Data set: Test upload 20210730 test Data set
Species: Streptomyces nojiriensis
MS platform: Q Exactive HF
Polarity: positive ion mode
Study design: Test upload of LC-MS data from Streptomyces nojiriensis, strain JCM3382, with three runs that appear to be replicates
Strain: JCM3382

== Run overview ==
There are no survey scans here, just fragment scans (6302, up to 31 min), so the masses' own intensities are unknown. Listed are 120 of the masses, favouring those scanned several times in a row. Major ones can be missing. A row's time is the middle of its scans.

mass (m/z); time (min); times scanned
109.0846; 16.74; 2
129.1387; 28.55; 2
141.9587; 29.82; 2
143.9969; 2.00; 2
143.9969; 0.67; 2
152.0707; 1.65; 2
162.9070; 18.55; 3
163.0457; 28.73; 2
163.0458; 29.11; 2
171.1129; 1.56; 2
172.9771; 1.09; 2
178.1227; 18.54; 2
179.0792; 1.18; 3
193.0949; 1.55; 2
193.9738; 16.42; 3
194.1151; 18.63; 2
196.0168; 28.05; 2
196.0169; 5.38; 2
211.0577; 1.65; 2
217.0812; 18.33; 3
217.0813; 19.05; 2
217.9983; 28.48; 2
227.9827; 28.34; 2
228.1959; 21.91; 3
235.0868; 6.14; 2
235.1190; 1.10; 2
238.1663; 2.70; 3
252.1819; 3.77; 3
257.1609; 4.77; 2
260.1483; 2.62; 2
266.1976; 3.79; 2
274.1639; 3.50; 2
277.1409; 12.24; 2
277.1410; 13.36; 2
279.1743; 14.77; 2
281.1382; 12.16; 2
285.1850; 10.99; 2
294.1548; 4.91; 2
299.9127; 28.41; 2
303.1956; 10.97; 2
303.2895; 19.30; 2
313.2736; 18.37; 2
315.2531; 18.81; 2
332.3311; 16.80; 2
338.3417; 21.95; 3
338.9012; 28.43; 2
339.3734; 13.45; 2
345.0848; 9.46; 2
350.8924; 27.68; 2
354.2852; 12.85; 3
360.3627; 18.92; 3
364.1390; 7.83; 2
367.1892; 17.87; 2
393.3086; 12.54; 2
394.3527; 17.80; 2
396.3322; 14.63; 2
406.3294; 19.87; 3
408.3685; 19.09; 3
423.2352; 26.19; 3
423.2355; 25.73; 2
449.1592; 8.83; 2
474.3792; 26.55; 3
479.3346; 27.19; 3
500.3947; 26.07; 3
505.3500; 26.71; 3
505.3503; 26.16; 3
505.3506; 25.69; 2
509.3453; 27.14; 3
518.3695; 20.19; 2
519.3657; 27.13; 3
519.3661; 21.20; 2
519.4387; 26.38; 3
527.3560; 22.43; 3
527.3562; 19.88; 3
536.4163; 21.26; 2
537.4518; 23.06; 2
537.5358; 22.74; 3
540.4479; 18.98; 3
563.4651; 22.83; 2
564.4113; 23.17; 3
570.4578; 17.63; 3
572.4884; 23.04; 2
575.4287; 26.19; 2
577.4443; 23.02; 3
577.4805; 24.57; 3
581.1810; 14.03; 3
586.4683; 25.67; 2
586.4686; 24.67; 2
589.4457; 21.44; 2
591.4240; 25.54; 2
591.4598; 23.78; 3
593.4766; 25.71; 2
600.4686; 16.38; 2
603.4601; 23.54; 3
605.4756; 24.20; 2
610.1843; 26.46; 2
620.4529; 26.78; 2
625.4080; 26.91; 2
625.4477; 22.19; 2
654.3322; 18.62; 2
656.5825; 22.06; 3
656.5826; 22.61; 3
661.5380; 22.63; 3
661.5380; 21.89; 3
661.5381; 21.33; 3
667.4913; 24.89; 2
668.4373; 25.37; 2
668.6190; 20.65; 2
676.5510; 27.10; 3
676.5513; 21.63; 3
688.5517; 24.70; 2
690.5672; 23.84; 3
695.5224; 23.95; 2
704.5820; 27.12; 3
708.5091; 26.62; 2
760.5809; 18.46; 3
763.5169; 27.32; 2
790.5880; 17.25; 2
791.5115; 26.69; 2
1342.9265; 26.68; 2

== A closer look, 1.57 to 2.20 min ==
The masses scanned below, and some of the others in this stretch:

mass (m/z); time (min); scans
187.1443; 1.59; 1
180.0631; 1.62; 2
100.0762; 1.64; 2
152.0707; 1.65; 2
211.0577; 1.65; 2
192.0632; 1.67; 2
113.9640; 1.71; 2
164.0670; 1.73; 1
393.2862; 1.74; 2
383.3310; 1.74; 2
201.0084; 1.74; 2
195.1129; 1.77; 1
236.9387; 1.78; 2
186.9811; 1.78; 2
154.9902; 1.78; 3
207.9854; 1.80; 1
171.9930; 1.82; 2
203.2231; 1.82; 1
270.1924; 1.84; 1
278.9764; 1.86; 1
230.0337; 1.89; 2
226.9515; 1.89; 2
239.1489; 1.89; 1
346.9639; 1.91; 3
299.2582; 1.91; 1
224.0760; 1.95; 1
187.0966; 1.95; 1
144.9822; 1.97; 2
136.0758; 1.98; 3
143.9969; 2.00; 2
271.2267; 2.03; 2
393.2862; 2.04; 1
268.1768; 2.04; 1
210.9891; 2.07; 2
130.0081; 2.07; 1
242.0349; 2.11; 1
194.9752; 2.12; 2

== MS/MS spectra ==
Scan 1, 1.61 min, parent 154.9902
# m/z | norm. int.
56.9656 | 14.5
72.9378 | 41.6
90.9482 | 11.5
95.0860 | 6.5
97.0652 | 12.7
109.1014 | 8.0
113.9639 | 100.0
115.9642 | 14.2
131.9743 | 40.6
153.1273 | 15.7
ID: Reads as inorganic or metal-containing ion. A better scan would help confirm this.

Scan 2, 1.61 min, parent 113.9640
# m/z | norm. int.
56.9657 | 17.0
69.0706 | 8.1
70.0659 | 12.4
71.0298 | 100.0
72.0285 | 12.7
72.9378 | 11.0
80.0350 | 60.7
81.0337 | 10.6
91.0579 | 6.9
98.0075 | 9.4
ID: No annotation.

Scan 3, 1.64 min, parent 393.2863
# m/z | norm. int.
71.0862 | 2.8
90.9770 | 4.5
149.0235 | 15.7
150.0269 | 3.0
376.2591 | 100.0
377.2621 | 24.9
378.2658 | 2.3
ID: Tentative composition C21H37N4O3+.

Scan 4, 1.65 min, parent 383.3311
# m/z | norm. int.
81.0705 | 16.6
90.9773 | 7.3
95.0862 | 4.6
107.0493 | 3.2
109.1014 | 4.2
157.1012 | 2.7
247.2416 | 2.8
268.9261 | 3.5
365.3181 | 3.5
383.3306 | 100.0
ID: Ion C27H43O+, likely [M+H]+ of C27H42O; structure open.
Structure candidates, most likely first: 3,5-cholestadien-7-one, CC(C)CCCC(C)C1CCC2C3C(=O)C=C4C=CCCC4(C)C3CCC12C as [M+H]+ 0.15; CC(C)CCCC(C)C1CCC2C3C(C=O)=C4C=CCCC4(C)C3CCC12C as [M+H]+ 0.13; 20,22-dihydroxycholesterol, CC(C)CCC(O)C(C)(O)C1CCC2C3CC=C4CC(O)CCC4(C)C3CCC21C as [M+H-2H2O]+ 0.06; 7-Oxocholesterol, CC(C)CCCC(C)C1CCC2C3C(=O)C=C4CC(O)CCC4(C)C3CCC12C as [M+H-H2O]+ 0.04; not listed 0.62
Peak assignments: m/z 81.0705 C6H9+; m/z 95.0862 C7H11+; m/z 107.0493 C7H7O+; m/z 109.1014 C8H13+; m/z 157.1012 C12H13+; m/z 247.2416 C18H31+; m/z 383.3306 C27H43O+ (precursor)

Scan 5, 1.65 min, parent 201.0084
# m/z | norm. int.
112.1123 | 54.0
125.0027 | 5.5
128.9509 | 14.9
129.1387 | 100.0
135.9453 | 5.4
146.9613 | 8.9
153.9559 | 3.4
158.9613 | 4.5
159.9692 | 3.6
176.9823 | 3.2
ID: Probably not a sample metabolite as such: iron adduct ion, FeC6H11NO3+.

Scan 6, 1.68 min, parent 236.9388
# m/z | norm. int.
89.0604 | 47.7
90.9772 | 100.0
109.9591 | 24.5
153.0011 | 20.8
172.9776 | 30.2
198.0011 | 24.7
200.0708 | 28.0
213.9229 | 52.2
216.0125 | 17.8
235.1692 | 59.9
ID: Unassigned.

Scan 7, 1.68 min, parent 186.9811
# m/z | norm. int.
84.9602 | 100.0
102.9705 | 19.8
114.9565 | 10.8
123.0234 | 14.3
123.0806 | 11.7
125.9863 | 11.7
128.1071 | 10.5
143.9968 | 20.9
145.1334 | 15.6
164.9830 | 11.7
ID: Reads as inorganic or metal-containing ion.

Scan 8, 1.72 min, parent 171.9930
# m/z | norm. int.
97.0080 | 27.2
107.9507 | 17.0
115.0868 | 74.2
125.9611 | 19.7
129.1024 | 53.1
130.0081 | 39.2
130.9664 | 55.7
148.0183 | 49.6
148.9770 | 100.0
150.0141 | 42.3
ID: Unknown.

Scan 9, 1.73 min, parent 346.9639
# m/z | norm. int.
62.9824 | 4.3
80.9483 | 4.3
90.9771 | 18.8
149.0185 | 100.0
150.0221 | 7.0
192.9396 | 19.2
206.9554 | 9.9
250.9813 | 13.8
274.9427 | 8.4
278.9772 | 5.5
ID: Reads as inorganic or metal-containing ion.

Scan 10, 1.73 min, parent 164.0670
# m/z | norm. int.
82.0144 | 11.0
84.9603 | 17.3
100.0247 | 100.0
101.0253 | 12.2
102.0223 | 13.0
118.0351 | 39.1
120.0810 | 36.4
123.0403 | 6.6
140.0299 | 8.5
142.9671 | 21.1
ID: Unknown.

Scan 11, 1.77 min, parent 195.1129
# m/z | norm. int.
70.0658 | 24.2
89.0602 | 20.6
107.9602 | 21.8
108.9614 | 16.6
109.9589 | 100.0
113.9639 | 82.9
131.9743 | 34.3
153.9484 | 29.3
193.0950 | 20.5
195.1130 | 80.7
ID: Tentative composition C10H15N2O2+. The call may need more than this one scan. Much of the strong signal is not assigned to this ion.

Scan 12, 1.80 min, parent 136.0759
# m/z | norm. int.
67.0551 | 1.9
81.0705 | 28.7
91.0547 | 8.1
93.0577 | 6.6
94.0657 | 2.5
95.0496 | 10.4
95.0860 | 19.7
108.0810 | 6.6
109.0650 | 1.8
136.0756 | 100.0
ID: Composition C8H10NO+; not identified further.
Peak assignments: m/z 67.0551 C5H7+; m/z 81.0705 C6H9+; m/z 91.0547 C7H7+; m/z 93.0577 C6H7N+•; m/z 94.0657 C6H8N+; m/z 95.0496 C6H7O+; m/z 108.0810 C7H10N+; m/z 109.0650 C7H9O+; m/z 136.0756 C8H10NO+ (precursor)

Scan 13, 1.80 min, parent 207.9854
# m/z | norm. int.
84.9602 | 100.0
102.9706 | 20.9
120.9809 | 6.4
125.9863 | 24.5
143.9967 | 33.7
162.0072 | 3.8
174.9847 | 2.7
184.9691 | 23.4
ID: Reads as inorganic or metal-containing ion.

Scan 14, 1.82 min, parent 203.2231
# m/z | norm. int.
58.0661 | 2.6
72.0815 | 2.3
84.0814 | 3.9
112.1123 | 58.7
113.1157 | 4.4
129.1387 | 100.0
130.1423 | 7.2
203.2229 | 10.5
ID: Putatively Spermine (C10H26N4, [M+H]+): NCCCNCCCCNCCCN Stereochemistry is not determined.
Peak assignments: m/z 58.0661 C3H8N+; m/z 72.0815 C4H10N+; m/z 84.0814 C5H10N+; m/z 129.1387 C7H17N2+ (piece *CCCCNCCCN); m/z 203.2229 C10H27N4+ (precursor)

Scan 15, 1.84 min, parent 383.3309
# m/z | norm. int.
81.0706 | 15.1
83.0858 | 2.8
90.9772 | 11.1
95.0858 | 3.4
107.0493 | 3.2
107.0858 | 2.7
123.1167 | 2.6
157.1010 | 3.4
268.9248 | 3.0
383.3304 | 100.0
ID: Composition C27H43O+; not identified further. Class: Steroids and steroid derivatives.
Structure candidates for C27H42O [M+H]+, most likely first: 3,5-cholestadien-7-one, CC(C)CCCC(C)C1CCC2C3C(=O)C=C4C=CCCC4(C)C3CCC12C 0.26; CC(C)CCCC(C)C1CCC2C3=CC=C4CC(=O)CCC4(C)C3CCC21C 0.18; CC(C)CCCC(C)C1CCC2C3C(C=O)=C4C=CCCC4(C)C3CCC12C 0.04; CC(C)CCCC(C)C1CCC2C3CC(=O)C4=CC=CCC4(C)C3CCC12C 0.04; not listed 0.48
Peak assignments: m/z 81.0706 C6H9+; m/z 83.0858 C6H11+; m/z 95.0858 C7H11+; m/z 107.0493 C7H7O+; m/z 107.0858 C8H11+; m/z 123.1167 C9H15+; m/z 157.1010 C12H13+; m/z 383.3304 C27H43O+ (precursor)

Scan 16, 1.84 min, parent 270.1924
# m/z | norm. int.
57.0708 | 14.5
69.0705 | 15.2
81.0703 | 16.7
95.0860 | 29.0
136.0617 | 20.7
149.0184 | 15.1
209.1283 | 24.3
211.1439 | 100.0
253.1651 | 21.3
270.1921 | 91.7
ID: Neutral losses: NH3 to 253.1651.

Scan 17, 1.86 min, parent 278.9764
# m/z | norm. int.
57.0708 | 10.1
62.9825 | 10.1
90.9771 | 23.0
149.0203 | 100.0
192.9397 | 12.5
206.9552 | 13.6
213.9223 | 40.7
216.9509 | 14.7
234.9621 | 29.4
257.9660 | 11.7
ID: Reads as inorganic or metal-containing ion.

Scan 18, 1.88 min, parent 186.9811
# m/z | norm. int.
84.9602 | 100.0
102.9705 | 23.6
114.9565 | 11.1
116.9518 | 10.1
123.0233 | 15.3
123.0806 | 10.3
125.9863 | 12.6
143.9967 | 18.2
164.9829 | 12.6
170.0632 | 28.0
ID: Reads as inorganic or metal-containing ion.

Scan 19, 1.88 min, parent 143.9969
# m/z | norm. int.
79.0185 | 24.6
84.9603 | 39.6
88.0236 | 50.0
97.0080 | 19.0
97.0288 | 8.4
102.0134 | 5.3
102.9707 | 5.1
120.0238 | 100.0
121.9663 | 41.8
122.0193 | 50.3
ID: Small ions: 97.0288 C5H5O2+, 79.0185 C5H3O+.

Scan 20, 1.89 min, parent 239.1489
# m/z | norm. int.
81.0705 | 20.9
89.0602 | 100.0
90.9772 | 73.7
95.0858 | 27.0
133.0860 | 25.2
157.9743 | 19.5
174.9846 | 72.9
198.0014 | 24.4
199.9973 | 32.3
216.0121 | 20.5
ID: Tentative composition C10H23O6+. The call may need more than this one scan. Much of the strong signal is not assigned to this ion.

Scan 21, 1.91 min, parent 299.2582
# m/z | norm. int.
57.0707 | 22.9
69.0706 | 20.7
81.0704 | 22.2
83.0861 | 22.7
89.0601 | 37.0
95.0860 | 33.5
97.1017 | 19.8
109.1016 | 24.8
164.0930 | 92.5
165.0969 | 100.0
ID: Composition C18H35O3+; not identified further. Much of the strong signal is not assigned to this ion.

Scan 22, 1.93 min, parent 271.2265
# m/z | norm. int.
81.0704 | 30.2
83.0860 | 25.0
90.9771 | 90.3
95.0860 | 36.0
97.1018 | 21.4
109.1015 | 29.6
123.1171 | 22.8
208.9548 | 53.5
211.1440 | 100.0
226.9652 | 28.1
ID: Tentative composition C16H31O3+.

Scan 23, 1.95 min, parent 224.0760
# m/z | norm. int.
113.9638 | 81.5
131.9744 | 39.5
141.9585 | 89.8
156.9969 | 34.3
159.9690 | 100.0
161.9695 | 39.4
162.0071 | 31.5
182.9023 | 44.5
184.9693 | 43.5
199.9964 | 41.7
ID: No annotation.

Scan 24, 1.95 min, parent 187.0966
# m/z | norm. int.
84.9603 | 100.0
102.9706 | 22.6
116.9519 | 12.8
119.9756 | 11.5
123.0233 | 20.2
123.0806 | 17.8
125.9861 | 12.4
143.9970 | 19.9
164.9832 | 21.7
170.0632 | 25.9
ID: Ion C9H15O4+, likely [M+H]+ of C9H14O4; structure open. Much of the strong signal is not assigned to this ion.

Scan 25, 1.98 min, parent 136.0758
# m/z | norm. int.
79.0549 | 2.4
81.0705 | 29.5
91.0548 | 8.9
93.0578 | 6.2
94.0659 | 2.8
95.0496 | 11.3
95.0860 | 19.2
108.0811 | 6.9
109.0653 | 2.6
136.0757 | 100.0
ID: Composition C8H10NO+; not identified further.
Peak assignments: m/z 79.0549 C6H7+; m/z 81.0705 C6H9+; m/z 91.0548 C7H7+; m/z 93.0578 C6H7N+•; m/z 94.0659 C6H8N+; m/z 95.0496 C6H7O+; m/z 108.0811 C7H10N+; m/z 109.0653 C7H9O+; m/z 136.0757 C8H10NO+ (precursor)

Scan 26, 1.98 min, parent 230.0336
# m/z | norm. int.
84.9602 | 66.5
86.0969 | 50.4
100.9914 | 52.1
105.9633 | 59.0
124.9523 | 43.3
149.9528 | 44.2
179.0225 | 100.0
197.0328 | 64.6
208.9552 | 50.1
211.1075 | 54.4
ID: Neutral losses: C5H7NO3 to 100.9914.

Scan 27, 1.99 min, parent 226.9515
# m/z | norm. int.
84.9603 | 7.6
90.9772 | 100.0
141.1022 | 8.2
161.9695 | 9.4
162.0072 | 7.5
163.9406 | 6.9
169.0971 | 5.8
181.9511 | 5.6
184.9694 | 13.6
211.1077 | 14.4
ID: Reads as salt cluster ion.

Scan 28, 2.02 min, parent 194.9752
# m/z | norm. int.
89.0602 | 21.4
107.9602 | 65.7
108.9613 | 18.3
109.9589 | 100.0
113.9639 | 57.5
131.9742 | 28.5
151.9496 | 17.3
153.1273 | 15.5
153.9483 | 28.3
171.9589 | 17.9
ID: Reads as inorganic or metal-containing ion.

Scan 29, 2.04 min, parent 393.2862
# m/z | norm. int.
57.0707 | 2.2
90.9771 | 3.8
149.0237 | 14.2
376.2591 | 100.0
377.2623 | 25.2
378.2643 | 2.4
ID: Tentative composition C21H37N4O3+.

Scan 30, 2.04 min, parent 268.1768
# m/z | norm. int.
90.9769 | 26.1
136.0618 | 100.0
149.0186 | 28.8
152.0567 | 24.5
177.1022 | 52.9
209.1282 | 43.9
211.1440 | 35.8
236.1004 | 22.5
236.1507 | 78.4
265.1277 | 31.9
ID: Neutral losses: CH4O to 236.1507. Formula candidates: C12H22N5O2+, score 0.72. If right, neutral C12H21N5O2, [M+H]+. Assuming C12H22N5O2+: assigned ions: 236.1507 C11H18N5O+, 211.1440 C11H19N2O2+, 209.1282 C11H17N2O2+, 177.1022 C10H13N2O+, 152.0567 C5H6N5O+, 136.0618 C5H6N5+.

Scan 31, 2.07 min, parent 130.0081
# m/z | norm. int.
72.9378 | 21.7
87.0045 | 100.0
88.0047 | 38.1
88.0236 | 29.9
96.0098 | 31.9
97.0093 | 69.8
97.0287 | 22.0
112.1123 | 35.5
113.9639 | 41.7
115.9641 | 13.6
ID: Small ions: 97.0287 C5H5O2+.

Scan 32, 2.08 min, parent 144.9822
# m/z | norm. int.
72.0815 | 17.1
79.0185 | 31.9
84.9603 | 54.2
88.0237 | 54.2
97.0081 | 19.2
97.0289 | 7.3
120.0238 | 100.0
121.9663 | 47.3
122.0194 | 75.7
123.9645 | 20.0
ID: Neutral losses: C2H4O2 to 84.9603.

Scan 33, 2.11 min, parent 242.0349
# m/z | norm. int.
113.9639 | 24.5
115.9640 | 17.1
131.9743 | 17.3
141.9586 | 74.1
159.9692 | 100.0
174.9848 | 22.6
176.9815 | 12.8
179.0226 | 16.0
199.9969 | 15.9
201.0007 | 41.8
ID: Reads as inorganic or metal-containing ion.

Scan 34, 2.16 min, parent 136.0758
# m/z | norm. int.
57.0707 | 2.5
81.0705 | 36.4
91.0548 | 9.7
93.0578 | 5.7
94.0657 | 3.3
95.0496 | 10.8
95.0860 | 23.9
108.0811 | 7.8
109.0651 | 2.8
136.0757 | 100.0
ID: Composition C8H10NO+; not identified further.
Peak assignments: m/z 81.0705 C6H9+; m/z 91.0548 C7H7+; m/z 93.0578 C6H7N+•; m/z 94.0657 C6H8N+; m/z 95.0496 C6H7O+; m/z 108.0811 C7H10N+; m/z 109.0651 C7H9O+; m/z 136.0757 C8H10NO+ (precursor)

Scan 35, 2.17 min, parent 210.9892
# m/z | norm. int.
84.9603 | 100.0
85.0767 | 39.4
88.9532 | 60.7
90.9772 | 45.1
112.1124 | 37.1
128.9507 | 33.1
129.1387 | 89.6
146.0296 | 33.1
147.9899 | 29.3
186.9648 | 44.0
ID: No annotation.

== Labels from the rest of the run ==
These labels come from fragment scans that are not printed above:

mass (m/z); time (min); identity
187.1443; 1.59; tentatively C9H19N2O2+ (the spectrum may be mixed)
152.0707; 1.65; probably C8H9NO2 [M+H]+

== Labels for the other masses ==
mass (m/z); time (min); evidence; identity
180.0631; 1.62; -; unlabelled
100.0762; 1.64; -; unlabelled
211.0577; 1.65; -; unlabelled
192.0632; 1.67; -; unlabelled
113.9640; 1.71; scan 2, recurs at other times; unlabelled (perhaps background, or a peak's tail)
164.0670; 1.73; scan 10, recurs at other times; unlabelled (perhaps background, or a peak's tail)
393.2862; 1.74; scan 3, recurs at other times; tentatively C21H37N4O3+ (perhaps background, or a peak's tail)
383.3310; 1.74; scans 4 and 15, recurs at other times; probably C27H42O [M+H]+ (perhaps background, or a peak's tail)
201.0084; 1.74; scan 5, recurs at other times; probably an iron adduct ion (perhaps background, or a peak's tail)
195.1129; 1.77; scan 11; tentatively C10H15N2O2+ (the spectrum may be mixed)
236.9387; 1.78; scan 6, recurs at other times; unlabelled (perhaps background, or a peak's tail)
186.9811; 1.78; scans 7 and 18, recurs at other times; probably an inorganic or metal-containing ion (perhaps background, or a peak's tail)
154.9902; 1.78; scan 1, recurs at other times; probably an inorganic or metal-containing ion (perhaps background, or a peak's tail)
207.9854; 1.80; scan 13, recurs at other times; probably an inorganic or metal-containing ion (perhaps background, or a peak's tail)
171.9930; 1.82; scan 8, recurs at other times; unlabelled (perhaps background, or a peak's tail)
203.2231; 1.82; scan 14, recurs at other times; putatively Spermine, C10H26N4 [M+H]+ (perhaps background, or a peak's tail)
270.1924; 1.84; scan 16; unlabelled
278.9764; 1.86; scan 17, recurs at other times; probably an inorganic or metal-containing ion (perhaps background, or a peak's tail)
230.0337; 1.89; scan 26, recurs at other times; unlabelled (perhaps background, or a peak's tail)
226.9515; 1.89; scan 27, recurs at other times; probably a salt cluster ion (perhaps background, or a peak's tail)
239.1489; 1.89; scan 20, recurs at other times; tentatively C10H23O6+ (the spectrum may be mixed) (perhaps background, or a peak's tail)
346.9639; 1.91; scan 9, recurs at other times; probably an inorganic or metal-containing ion (perhaps background, or a peak's tail)
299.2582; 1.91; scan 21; probably C18H35O3+ (the spectrum may be mixed)
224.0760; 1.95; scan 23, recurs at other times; unlabelled (perhaps background, or a peak's tail)
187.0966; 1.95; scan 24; probably C9H14O4 [M+H]+ (the spectrum may be mixed)
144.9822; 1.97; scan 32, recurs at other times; unlabelled (perhaps background, or a peak's tail)
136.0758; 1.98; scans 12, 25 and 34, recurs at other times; C8H10NO+ (perhaps background, or a peak's tail)
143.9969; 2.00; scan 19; unlabelled
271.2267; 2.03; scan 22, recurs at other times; tentatively C16H31O3+ (perhaps background, or a peak's tail)
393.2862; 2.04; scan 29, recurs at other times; tentatively C21H37N4O3+ (perhaps background, or a peak's tail)
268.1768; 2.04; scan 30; unlabelled
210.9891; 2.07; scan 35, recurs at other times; unlabelled (perhaps background, or a peak's tail)
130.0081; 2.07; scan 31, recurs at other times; unlabelled (perhaps background, or a peak's tail)
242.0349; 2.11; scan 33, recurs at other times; probably an inorganic or metal-containing ion (perhaps background, or a peak's tail)
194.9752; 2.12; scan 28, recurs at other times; probably an inorganic or metal-containing ion (perhaps background, or a peak's tail)